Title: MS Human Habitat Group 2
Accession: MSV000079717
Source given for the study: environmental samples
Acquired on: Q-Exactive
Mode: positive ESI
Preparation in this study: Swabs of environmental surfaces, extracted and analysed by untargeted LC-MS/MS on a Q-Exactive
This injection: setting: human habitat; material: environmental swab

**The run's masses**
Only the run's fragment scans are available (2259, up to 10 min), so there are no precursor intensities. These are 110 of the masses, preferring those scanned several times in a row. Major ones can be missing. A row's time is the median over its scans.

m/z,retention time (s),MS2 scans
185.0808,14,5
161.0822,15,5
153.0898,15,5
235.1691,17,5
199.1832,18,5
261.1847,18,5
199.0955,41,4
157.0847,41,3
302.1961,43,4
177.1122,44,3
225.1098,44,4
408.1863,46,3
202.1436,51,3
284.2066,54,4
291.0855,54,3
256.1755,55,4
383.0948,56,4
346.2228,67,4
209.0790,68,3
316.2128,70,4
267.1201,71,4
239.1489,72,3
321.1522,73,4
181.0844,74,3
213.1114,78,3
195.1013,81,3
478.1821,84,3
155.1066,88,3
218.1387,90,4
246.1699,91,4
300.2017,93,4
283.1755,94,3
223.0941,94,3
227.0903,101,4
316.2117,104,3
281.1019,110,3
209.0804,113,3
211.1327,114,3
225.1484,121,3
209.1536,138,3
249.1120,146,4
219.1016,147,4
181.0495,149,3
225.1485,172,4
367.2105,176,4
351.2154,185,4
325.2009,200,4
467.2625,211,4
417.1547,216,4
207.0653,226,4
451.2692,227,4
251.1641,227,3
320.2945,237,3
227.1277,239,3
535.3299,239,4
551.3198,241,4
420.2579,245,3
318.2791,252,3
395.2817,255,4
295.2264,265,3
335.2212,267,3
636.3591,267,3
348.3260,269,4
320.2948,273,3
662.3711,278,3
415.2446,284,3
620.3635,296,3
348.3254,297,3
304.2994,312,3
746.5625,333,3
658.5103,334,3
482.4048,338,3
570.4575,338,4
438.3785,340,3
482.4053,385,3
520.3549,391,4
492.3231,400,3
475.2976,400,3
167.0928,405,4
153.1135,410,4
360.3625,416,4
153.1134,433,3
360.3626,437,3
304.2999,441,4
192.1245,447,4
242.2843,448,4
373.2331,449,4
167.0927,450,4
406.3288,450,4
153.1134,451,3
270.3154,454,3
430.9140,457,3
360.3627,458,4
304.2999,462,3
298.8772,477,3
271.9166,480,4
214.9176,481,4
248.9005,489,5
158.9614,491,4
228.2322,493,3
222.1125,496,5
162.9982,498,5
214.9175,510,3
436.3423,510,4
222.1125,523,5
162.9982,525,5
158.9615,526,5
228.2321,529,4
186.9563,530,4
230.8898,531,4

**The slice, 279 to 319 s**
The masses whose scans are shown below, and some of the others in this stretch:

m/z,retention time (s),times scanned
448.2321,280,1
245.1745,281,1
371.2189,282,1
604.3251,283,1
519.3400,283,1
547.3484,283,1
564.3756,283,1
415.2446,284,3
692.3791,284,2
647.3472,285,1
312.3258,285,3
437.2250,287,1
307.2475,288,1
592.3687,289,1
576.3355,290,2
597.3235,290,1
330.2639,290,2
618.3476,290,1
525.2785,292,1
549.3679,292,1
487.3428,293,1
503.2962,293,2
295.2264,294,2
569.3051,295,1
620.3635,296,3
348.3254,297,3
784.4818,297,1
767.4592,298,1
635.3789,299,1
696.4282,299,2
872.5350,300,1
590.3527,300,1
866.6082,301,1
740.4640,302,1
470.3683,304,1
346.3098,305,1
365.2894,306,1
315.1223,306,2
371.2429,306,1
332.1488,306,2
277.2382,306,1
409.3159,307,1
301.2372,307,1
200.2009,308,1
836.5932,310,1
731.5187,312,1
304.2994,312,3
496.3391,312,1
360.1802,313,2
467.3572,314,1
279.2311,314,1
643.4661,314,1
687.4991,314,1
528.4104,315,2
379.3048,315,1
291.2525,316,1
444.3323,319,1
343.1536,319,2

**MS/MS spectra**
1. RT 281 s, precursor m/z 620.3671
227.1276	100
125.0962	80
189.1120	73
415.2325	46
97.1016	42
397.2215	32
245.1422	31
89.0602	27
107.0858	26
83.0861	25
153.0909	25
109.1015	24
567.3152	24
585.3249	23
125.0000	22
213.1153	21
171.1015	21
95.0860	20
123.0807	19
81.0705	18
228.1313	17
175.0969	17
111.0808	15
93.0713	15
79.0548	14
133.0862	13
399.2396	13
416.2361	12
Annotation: Tentative composition C30H54NO12+.
Assigned peaks: 585.3249 = C30H49O11+ (loss of H2O + NH3); 567.3152 = C30H47O10+ (loss of 2 H2O + NH3); 415.2325 = C21H35O8+; 399.2396 = C21H35O7+; 397.2215 = C21H33O7+; 245.1422 = C15H19NO2+•; 227.1276 = C12H19O4+; 213.1153 = C14H15NO+•; 189.1120 = C9H17O4+; 175.0969 = C8H15O4+; 171.1015 = C9H15O3+; 153.0909 = C9H13O2+; 125.0962 = C8H13O+; 123.0807 = C8H11O+; 111.0808 = C7H11O+; 109.1015 = C8H13+; 107.0858 = C8H11+; 97.1016 = C7H13+; 95.0860 = C7H11+; 89.0602 = C4H9O2+; 83.0861 = C6H11+; 81.0705 = C6H9+; 79.0548 = C6H7+

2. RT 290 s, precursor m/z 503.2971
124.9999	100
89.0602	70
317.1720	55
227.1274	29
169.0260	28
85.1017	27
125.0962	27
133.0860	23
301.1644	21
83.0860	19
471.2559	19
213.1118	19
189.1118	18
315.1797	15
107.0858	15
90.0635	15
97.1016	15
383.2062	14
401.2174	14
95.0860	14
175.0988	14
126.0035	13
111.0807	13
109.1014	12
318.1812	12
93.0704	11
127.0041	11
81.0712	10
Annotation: Tentatively CCCCCCCCCCOCCOCCOCCOCCOCCOCCOP(=O)(O)O or a related isomer (C22H47O10P, [M+H]+). This scan alone may not settle the call.
Assigned peaks: 317.1720 = C12H30O7P+; 227.1274 = C12H19O4+; 213.1118 = C11H17O4+; 189.1118 = C9H17O4+; 169.0260 = C4H10O5P+; 125.0962 = C8H13O+; 124.9999 = C2H6O4P+; 111.0807 = C7H11O+; 109.1014 = C8H13+; 107.0858 = C8H11+; 97.1016 = C7H13+; 95.0860 = C7H11+; 93.0704 = C7H9+; 89.0602 = C4H9O2+; 85.1017 = C6H13+; 83.0860 = C6H11+

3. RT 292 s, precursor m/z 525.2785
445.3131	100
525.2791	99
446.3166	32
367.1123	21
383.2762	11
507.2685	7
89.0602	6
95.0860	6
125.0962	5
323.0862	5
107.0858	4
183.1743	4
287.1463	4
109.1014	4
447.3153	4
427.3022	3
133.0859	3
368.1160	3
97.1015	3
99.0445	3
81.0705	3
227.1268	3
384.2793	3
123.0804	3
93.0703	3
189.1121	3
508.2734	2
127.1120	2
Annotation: Elutes with scan 2, and the two masses fit one molecule, C22H47O10P, as [M+H]+ there and [M+Na]+ here. Tentatively CCCCCCCCCCOCCOCCOCCOCCOCCOCCOP(=O)(O)O or a related isomer (C22H47O10P, [M+Na]+).
Assigned peaks: 525.2791 = C22H47NaO10P+ precursor; 507.2685 = C22H45NaO9P+ (loss of H2O); 445.3131 = C22H46NaO7+ (loss of HPO3); 383.2762 = C20H40NaO5+; 367.1123 = C12H25NaO9P+; 323.0862 = C10H21NaO8P+; 125.0962 = C8H13O+; 107.0858 = C8H11+; 95.0860 = C7H11+; 89.0602 = C4H9O2+

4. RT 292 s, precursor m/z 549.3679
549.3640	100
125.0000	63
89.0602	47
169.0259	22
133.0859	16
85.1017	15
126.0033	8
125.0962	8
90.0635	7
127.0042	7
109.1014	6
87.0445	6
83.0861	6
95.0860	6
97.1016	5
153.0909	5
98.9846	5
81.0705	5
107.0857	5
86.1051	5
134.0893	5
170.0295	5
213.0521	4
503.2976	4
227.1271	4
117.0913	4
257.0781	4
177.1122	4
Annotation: By mass alone: 125.0962 C8H13O+, 117.0913 C6H13O2+, 109.1014 C8H13+, 107.0857 C8H11+, 97.1016 C7H13+, 95.0860 C7H11+, 89.0602 C4H9O2+, 87.0445 C4H7O2+, 85.1017 C6H13+, 83.0861 C6H11+, 81.0705 C6H9+. Often a marker: 89.0602 (polyethylene glycol unit); isomers are possible.

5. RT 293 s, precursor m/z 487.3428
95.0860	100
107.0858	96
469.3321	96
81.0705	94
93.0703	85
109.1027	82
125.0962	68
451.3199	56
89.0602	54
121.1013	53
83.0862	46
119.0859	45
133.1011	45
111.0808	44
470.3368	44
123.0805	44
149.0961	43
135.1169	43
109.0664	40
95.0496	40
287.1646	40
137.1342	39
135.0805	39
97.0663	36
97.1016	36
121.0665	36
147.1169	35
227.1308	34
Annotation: Tentative composition C30H47O5+. This scan alone may not settle the call.
Assigned peaks: 469.3321 = C30H45O4+ (loss of H2O); 451.3199 = C30H43O3+ (loss of 2 H2O); 287.1646 = C18H23O3+; 149.0961 = C10H13O+; 147.1169 = C11H15+; 135.1169 = C10H15+; 135.0805 = C9H11O+; 125.0962 = C8H13O+; 123.0805 = C8H11O+; 121.1013 = C9H13+; 119.0859 = C9H11+; 111.0808 = C7H11O+; 107.0858 = C8H11+; 97.1016 = C7H13+; 95.0860 = C7H11+; 95.0496 = C6H7O+; 93.0703 = C7H9+; 83.0862 = C6H11+; 81.0705 = C6H9+

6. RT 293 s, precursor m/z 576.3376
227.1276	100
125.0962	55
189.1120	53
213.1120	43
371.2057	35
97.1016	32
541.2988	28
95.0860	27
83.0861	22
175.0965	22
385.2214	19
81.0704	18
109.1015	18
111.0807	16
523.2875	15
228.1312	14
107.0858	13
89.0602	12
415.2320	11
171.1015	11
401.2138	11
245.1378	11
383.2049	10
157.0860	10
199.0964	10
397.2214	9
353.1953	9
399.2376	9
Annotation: Candidate ion formulas, none certain: C28H50NO11+ 0.80. Assuming C28H50NO11+: fragment formulas: 541.2988 C28H45O10+, 415.2320 C21H35O8+, 399.2376 C21H35O7+, 397.2214 C21H33O7+, 385.2214 C20H33O7+, 383.2049 C20H31O7+, 371.2057 C19H31O7+, 353.1953 C19H29O6+, 245.1378 C12H21O5+, 227.1276 C12H19O4+, 213.1120 C11H17O4+, 199.0964 C10H15O4+, 189.1120 C9H17O4+, 175.0965 C8H15O4+, 171.1015 C9H15O3+, 157.0860 C8H13O3+, 125.0962 C8H13O+, 111.0807 C7H11O+, 109.1015 C8H13+, 107.0858 C8H11+, 97.1016 C7H13+, 95.0860 C7H11+, 89.0602 C4H9O2+, 83.0861 C6H11+, 81.0704 C6H9+.

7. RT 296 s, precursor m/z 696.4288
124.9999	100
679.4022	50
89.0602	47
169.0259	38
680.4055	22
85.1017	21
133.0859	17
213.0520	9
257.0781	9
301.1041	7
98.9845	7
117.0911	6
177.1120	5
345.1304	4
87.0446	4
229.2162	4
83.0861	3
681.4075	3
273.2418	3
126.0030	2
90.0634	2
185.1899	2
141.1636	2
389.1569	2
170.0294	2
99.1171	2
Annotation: Candidate ion formulas, none certain: C35H63NNaO11+ 0.28. Mass differences fit NH3 to 679.4022. By mass alone: 117.0911 C6H13O2+, 89.0602 C4H9O2+, 85.1017 C6H13+. Often a marker: 89.0602 (polyethylene glycol unit); isomers are possible.

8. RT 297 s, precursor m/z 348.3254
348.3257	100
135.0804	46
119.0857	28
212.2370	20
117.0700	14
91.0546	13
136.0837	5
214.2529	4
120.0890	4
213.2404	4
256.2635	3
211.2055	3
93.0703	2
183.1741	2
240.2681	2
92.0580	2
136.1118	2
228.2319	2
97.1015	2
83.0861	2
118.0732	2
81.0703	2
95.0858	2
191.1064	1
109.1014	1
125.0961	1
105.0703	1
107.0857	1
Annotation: Tentative composition C23H42NO+.
Assigned peaks: 348.3257 = C23H42NO+ precursor; 256.2635 = C16H34NO+ (loss of C7H8); 240.2681 = C16H34N+; 214.2529 = C14H32N+; 212.2370 = C14H30N+; 211.2055 = C14H27O+; 183.1741 = C12H23O+; 136.1118 = C9H14N+; 135.0804 = C9H11O+; 119.0857 = C9H11+; 117.0700 = C9H9+; 93.0703 = C7H9+; 91.0546 = C7H7+

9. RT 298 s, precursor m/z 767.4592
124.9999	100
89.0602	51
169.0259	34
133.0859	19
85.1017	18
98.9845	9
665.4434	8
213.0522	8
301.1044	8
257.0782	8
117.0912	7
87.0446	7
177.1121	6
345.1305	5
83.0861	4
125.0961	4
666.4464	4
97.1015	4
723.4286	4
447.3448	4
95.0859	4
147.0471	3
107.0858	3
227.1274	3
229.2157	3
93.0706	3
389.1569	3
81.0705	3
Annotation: By mass alone: 117.0912 C6H13O2+, 89.0602 C4H9O2+, 87.0446 C4H7O2+, 85.1017 C6H13+. Often a marker: 89.0602 (polyethylene glycol unit); isomers are possible.

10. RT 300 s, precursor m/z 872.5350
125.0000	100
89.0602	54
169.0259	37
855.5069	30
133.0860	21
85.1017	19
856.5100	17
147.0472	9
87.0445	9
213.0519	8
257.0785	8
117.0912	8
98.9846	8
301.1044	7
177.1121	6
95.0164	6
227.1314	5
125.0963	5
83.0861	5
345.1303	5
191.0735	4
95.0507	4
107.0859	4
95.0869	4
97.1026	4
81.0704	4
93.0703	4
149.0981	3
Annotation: Mass differences fit NH3 to 855.5069. By mass alone: 125.0963 C8H13O+, 117.0912 C6H13O2+, 89.0602 C4H9O2+, 87.0445 C4H7O2+, 85.1017 C6H13+. Often a marker: 89.0602 (polyethylene glycol unit); isomers are possible.

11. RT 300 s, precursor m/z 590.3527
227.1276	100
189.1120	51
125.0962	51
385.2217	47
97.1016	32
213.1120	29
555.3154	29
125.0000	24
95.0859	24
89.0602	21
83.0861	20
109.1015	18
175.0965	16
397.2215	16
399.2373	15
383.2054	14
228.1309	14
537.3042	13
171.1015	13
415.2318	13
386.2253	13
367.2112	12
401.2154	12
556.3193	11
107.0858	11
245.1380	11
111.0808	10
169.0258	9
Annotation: Tentative composition C29H52NO11+.
Assigned peaks: 555.3154 = C29H47O10+ (loss of H2O + NH3); 537.3042 = C29H45O9+ (loss of 2 H2O + NH3); 415.2318 = C21H35O8+; 401.2154 = C20H33O8+; 399.2373 = C21H35O7+; 397.2215 = C21H33O7+; 385.2217 = C20H33O7+; 383.2054 = C20H31O7+; 367.2112 = C20H31O6+; 245.1380 = C12H21O5+; 227.1276 = C12H19O4+; 213.1120 = C11H17O4+; 189.1120 = C9H17O4+; 175.0965 = C8H15O4+; 171.1015 = C9H15O3+; 125.0962 = C8H13O+; 111.0808 = C7H11O+; 109.1015 = C8H13+; 107.0858 = C8H11+; 97.1016 = C7H13+; 95.0859 = C7H11+; 89.0602 = C4H9O2+; 83.0861 = C6H11+

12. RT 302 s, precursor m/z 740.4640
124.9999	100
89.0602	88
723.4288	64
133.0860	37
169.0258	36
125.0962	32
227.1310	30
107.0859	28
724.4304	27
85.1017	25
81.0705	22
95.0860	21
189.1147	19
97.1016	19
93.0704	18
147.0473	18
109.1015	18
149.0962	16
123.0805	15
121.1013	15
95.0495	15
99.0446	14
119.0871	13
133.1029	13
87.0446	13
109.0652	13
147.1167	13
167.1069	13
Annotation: Tentative composition C32H70NO17+. This spectrum alone may not be enough to confirm it.
Assigned peaks: 227.1310 = C15H17NO+•; 189.1147 = C12H15NO+•; 167.1069 = C10H15O2+; 149.0962 = C10H13O+; 147.1167 = C11H15+; 125.0962 = C8H13O+; 123.0805 = C8H11O+; 121.1013 = C9H13+; 109.1015 = C8H13+; 109.0652 = C7H9O+; 107.0859 = C8H11+; 99.0446 = C5H7O2+; 97.1016 = C7H13+; 95.0860 = C7H11+; 95.0495 = C6H7O+; 93.0704 = C7H9+; 89.0602 = C4H9O2+; 87.0446 = C4H7O2+; 85.1017 = C6H13+; 81.0705 = C6H9+

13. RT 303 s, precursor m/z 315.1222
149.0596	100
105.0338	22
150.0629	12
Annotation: [M+H]+ of C18H18O5; probably Diethylene glycol dibenzoate, O=C(OCCOCCOC(=O)c1ccccc1)c1ccccc1 or a near isomer.
Assigned peaks: 149.0596 = C9H9O2+; 105.0338 = C7H5O+
Chance of each structure for C18H18O5 [M+H]+: Diethylene glycol dibenzoate, O=C(OCCOCCOC(=O)c1ccccc1)c1ccccc1: 42%; not listed: 58%

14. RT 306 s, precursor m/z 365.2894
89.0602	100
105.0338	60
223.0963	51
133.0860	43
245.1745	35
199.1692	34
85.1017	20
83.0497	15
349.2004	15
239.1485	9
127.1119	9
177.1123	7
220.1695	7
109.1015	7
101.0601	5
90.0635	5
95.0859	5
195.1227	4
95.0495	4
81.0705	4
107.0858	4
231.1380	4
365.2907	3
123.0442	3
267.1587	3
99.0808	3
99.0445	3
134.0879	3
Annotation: Ion C19H41O6+, likely [M+H]+ of C19H40O6; structure open. Likely class: Organooxygen compounds.
Assigned peaks: 365.2907 = C19H41O6+ precursor; 239.1485 = C10H23O6+; 199.1692 = C12H23O2+; 195.1227 = C8H19O5+; 177.1123 = C8H17O4+; 127.1119 = C8H15O+; 109.1015 = C8H13+; 105.0338 = C7H5O+; 101.0601 = C5H9O2+; 95.0859 = C7H11+; 95.0495 = C6H7O+; 89.0602 = C4H9O2+; 85.1017 = C6H13+; 83.0497 = C5H7O+
Chance of each structure for C19H40O6 [M+H]+: 3,6,9,12,15-Pentaoxatetracosan-1-ol, CCCCCCCCCOCCOCCOCCOCCOCCO: 11%; not listed: 89%

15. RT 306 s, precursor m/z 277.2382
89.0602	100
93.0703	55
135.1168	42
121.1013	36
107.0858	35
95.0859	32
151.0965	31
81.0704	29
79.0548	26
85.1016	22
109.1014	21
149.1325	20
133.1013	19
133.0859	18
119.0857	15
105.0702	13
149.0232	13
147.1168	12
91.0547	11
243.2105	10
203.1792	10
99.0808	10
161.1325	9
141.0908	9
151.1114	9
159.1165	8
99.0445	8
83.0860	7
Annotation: Ion C15H33O4+, likely [M+H]+ of C15H32O4; structure open. This scan alone may not settle the call.
Assigned peaks: 161.1325 = C12H17+; 151.1114 = C10H15O+; 151.0965 = C6H15O4+; 149.1325 = C11H17+; 147.1168 = C11H15+; 141.0908 = C8H13O2+; 135.1168 = C10H15+; 121.1013 = C9H13+; 119.0857 = C9H11+; 109.1014 = C8H13+; 107.0858 = C8H11+; 105.0702 = C8H9+; 99.0808 = C6H11O+; 99.0445 = C5H7O2+; 95.0859 = C7H11+; 93.0703 = C7H9+; 91.0547 = C7H7+; 85.1016 = C6H13+; 83.0860 = C6H11+; 81.0704 = C6H9+; 79.0548 = C6H7+
Chance of each structure for C15H32O4 [M+H]+: 2-[2-(2-nonoxyethoxy)ethoxy]ethanol, CCCCCCCCCOCCOCCOCCO: 45%; not listed: 55%

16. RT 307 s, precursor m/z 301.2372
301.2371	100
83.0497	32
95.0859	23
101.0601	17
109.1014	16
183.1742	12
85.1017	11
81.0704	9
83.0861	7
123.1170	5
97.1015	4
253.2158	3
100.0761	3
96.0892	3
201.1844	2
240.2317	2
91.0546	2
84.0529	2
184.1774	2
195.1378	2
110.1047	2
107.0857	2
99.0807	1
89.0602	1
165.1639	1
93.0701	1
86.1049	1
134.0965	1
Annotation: Ion C17H33O4+, likely [M+H]+ of C17H32O4; structure open.
Assigned peaks: 301.2371 = C17H33O4+ precursor; 253.2158 = C16H29O2+ (loss of CH4O2); 201.1844 = C12H25O2+; 183.1742 = C12H23O+; 165.1639 = C12H21+; 123.1170 = C9H15+; 109.1014 = C8H13+; 107.0857 = C8H11+; 101.0601 = C5H9O2+; 99.0807 = C6H11O+; 97.1015 = C7H13+; 95.0859 = C7H11+; 93.0701 = C7H9+; 91.0546 = C7H7+; 85.1017 = C6H13+; 83.0861 = C6H11+; 83.0497 = C5H7O+; 81.0704 = C6H9+

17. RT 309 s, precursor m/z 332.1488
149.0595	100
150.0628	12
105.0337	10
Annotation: Diethylene glycol dibenzoate, O=C(OCCOCCOC(=O)c1ccccc1)c1ccccc1; C18H18O5, [M+NH4]+. No standard was run. Likely class: Benzene and substituted derivatives.
Assigned peaks: 149.0595 = C9H9O2+ (*CCOC(=O)c1ccccc1); 105.0337 = C7H5O+ benzoyl
Chance of each structure for C18H18O5 [M+NH4]+: Diethylene glycol dibenzoate, O=C(OCCOCCOC(=O)c1ccccc1)c1ccccc1: 97%; not listed: 3%

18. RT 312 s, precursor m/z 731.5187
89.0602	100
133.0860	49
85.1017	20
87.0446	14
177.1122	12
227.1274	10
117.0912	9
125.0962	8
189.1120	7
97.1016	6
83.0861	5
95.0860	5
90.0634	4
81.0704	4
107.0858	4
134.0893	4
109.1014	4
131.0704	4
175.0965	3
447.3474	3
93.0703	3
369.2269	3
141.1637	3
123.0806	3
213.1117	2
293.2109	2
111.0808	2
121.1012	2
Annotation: Tentatively CCCCCCCCCCOCCOCCOCCOCCOCCOCCOCCOCCOCCOCCOCCOCCOCCO or a related isomer (C36H74O14, [M+H]+). This scan alone may not settle the call.
Assigned peaks: 227.1274 = C12H19O4+; 189.1120 = C9H17O4+; 177.1122 = C8H17O4+; 125.0962 = C8H13O+; 117.0912 = C6H13O2+; 97.1016 = C7H13+; 95.0860 = C7H11+; 89.0602 = C4H9O2+; 87.0446 = C4H7O2+; 85.1017 = C6H13+; 83.0861 = C6H11+
Chance of each structure for C36H74O14 [M+H]+: CCCCCCCCCCOCCOCCOCCOCCOCCOCCOCCOCCOCCOCCOCCOCCOCCO: 35%; not listed: 65%

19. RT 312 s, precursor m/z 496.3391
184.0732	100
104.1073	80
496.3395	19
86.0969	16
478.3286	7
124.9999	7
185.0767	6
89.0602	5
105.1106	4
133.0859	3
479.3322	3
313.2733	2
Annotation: [M+H]+ of LPC 16:0, C24H50NO7P (rule-based lipid annotation). Branching and the place of the chain on the backbone are not determined.
Assigned peaks: 496.3395 = C24H51NO7P+ precursor; 478.3286 = C24H49NO6P+ (loss of H2O); 184.0732 = C5H15NO4P+; 124.9999 = C2H6O4P+; 104.1073 = C5H14NO+; 86.0969 = C5H12N+

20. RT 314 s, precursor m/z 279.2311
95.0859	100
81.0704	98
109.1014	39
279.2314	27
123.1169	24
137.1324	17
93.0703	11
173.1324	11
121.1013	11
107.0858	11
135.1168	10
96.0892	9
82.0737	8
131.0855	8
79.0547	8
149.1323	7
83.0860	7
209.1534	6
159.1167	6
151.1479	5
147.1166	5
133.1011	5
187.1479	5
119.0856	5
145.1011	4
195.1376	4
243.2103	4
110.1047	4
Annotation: [M+H]+ of FA 18:3, C18H30O2; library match, given at the level the spectrum supports. The chain is known only by its carbons and double bonds. Compound class: fatty acid.
Assigned peaks: 279.2314 = C18H31O2+ precursor; 243.2103 = C18H27+ (loss of 2 H2O); 209.1534 = C13H21O2+ (loss of C5H10); 195.1376 = C12H19O2+ (loss of C6H12); 151.1479 = C11H19+; 149.1323 = C11H17+; 147.1166 = C11H15+; 145.1011 = C11H13+; 137.1324 = C10H17+; 135.1168 = C10H15+; 131.0855 = C10H11+; 123.1169 = C9H15+; 121.1013 = C9H13+; 119.0856 = C9H11+; 109.1014 = C8H13+; 107.0858 = C8H11+; 95.0859 = C7H11+; 93.0703 = C7H9+; 83.0860 = C6H11+; 81.0704 = C6H9+; 79.0547 = C6H7+

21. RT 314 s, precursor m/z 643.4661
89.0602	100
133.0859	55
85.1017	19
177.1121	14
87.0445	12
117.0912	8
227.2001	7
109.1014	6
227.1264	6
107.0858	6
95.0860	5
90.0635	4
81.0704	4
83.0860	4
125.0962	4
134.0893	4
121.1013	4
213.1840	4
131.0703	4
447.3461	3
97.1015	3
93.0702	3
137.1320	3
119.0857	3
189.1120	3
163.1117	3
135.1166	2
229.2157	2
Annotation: By mass alone: 117.0912 C6H13O2+, 109.1014 C8H13+, 107.0858 C8H11+, 95.0860 C7H11+, 89.0602 C4H9O2+, 87.0445 C4H7O2+, 85.1017 C6H13+. Often a marker: 89.0602 (polyethylene glycol unit); isomers are possible.

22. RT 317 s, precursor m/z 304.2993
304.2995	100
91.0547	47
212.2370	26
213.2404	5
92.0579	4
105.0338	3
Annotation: [M]+ of C21H38N: Benzododecinium, CCCCCCCCCCCC[N+](C)(C)Cc1ccccc1, or an isomer much like it. Likely class: Benzene and substituted derivatives.
Assigned peaks: 304.2995 = C21H38N+ precursor; 212.2370 = C14H30N+ (loss of C7H8); 91.0547 = C7H7+

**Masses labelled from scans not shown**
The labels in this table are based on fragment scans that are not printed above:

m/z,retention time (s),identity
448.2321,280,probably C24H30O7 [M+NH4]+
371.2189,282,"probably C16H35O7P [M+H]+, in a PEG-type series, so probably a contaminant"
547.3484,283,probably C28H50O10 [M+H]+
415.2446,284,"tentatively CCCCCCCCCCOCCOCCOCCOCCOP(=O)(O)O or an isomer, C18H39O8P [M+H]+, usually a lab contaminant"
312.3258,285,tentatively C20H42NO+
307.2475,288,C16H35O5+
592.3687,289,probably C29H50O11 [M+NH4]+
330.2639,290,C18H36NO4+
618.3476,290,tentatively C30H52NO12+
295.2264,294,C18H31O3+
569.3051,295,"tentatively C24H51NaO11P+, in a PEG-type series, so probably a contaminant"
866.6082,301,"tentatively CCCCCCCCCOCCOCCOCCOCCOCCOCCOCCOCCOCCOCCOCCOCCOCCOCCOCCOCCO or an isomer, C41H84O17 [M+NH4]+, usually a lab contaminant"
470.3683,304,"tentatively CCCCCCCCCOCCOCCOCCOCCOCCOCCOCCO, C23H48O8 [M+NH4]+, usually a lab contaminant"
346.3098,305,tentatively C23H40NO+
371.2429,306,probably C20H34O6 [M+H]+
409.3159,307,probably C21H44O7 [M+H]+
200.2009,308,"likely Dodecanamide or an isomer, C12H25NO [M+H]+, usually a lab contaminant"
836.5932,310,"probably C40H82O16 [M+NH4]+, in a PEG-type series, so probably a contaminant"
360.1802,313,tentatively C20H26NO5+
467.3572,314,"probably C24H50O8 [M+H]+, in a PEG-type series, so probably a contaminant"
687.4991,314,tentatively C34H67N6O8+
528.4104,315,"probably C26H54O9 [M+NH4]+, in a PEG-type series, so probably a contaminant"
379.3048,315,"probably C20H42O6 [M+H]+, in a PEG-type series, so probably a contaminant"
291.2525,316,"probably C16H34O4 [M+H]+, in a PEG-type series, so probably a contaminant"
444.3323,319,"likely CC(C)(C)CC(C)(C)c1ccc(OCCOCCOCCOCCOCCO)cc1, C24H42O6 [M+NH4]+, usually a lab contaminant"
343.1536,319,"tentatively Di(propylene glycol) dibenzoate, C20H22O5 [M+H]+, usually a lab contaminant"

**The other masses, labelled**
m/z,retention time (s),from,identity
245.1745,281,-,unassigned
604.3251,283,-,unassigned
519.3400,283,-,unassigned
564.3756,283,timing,probably [M+NH4]+ of the molecule that gives 547.3484 (C28H50O10)
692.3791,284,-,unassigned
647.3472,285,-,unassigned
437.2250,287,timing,"probably [M+Na]+ of the molecule that gives 415.2446 (tentatively CCCCCCCCCCOCCOCCOCCOCCOP(=O)(O)O or an isomer), usually a lab contaminant"
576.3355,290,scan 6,unassigned
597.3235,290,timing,probably [M+Na]+ of the molecule that gives 592.3687 (C29H50O11)
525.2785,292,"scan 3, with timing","probably [M+Na]+ of the molecule that gives 503.2962 (tentatively CCCCCCCCCCOCCOCCOCCOCCOCCOCCOP(=O)(O)O or an isomer), usually a lab contaminant"
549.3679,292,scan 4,unassigned
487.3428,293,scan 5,tentatively C30H47O5+
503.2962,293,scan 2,"tentatively CCCCCCCCCCOCCOCCOCCOCCOCCOCCOP(=O)(O)O or an isomer, C22H47O10P [M+H]+, usually a lab contaminant"
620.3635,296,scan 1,tentatively C30H54NO12+
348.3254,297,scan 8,tentatively C23H42NO+
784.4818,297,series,"probably an ethoxylated polymer, in a series with steps of C2H4O"
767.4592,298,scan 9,unassigned
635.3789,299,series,"probably an ethoxylated polymer, in a series with steps of C2H4O"
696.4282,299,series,"probably an ethoxylated polymer, in a series with steps of C2H4O"
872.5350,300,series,"probably an ethoxylated polymer, in a series with steps of C2H4O"
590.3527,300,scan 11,tentatively C29H52NO11+
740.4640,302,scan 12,tentatively C32H70NO17+
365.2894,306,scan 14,probably C19H40O6 [M+H]+
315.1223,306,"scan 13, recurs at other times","likely Diethylene glycol dibenzoate or an isomer, C18H18O5 [M+H]+, usually a lab contaminant (perhaps background, or a peak's tail)"
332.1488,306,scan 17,"Diethylene glycol dibenzoate, C18H18O5 [M+NH4]+, usually a lab contaminant"
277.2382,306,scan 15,probably C15H32O4 [M+H]+
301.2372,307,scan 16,probably C17H32O4 [M+H]+
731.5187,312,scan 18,"tentatively CCCCCCCCCCOCCOCCOCCOCCOCCOCCOCCOCCOCCOCCOCCOCCOCCO or an isomer, C36H74O14 [M+H]+, usually a lab contaminant"
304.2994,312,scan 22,"Benzododecinium or an isomer, C21H38N [M]+, usually a lab contaminant"
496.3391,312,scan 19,"LPC 16:0, C24H50NO7P [M+H]+"
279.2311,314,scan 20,"putatively FA 18:3, C18H30O2 [M+H]+"
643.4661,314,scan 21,unassigned

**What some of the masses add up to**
- At 283 s, 2 masses probably come from one molecule, C28H50O10: 547.3484 [M+H]+ and 564.3756 [M+NH4]+.
- At 284 s, 2 masses probably come from one molecule, tentatively CCCCCCCCCCOCCOCCOCCOCCOP(=O)(O)O or an isomer (C18H39O8P), usually a lab contaminant: 415.2446 [M+H]+ and 437.2250 [M+Na]+.
- At 289 s, 2 masses probably come from one molecule, C29H50O11: 592.3687 [M+NH4]+ and 597.3235 [M+Na]+.
- At 293 s, 2 masses probably come from one molecule, tentatively CCCCCCCCCCOCCOCCOCCOCCOCCOCCOP(=O)(O)O or an isomer (C22H47O10P), usually a lab contaminant: 503.2962 [M+H]+ and 525.2785 [M+Na]+.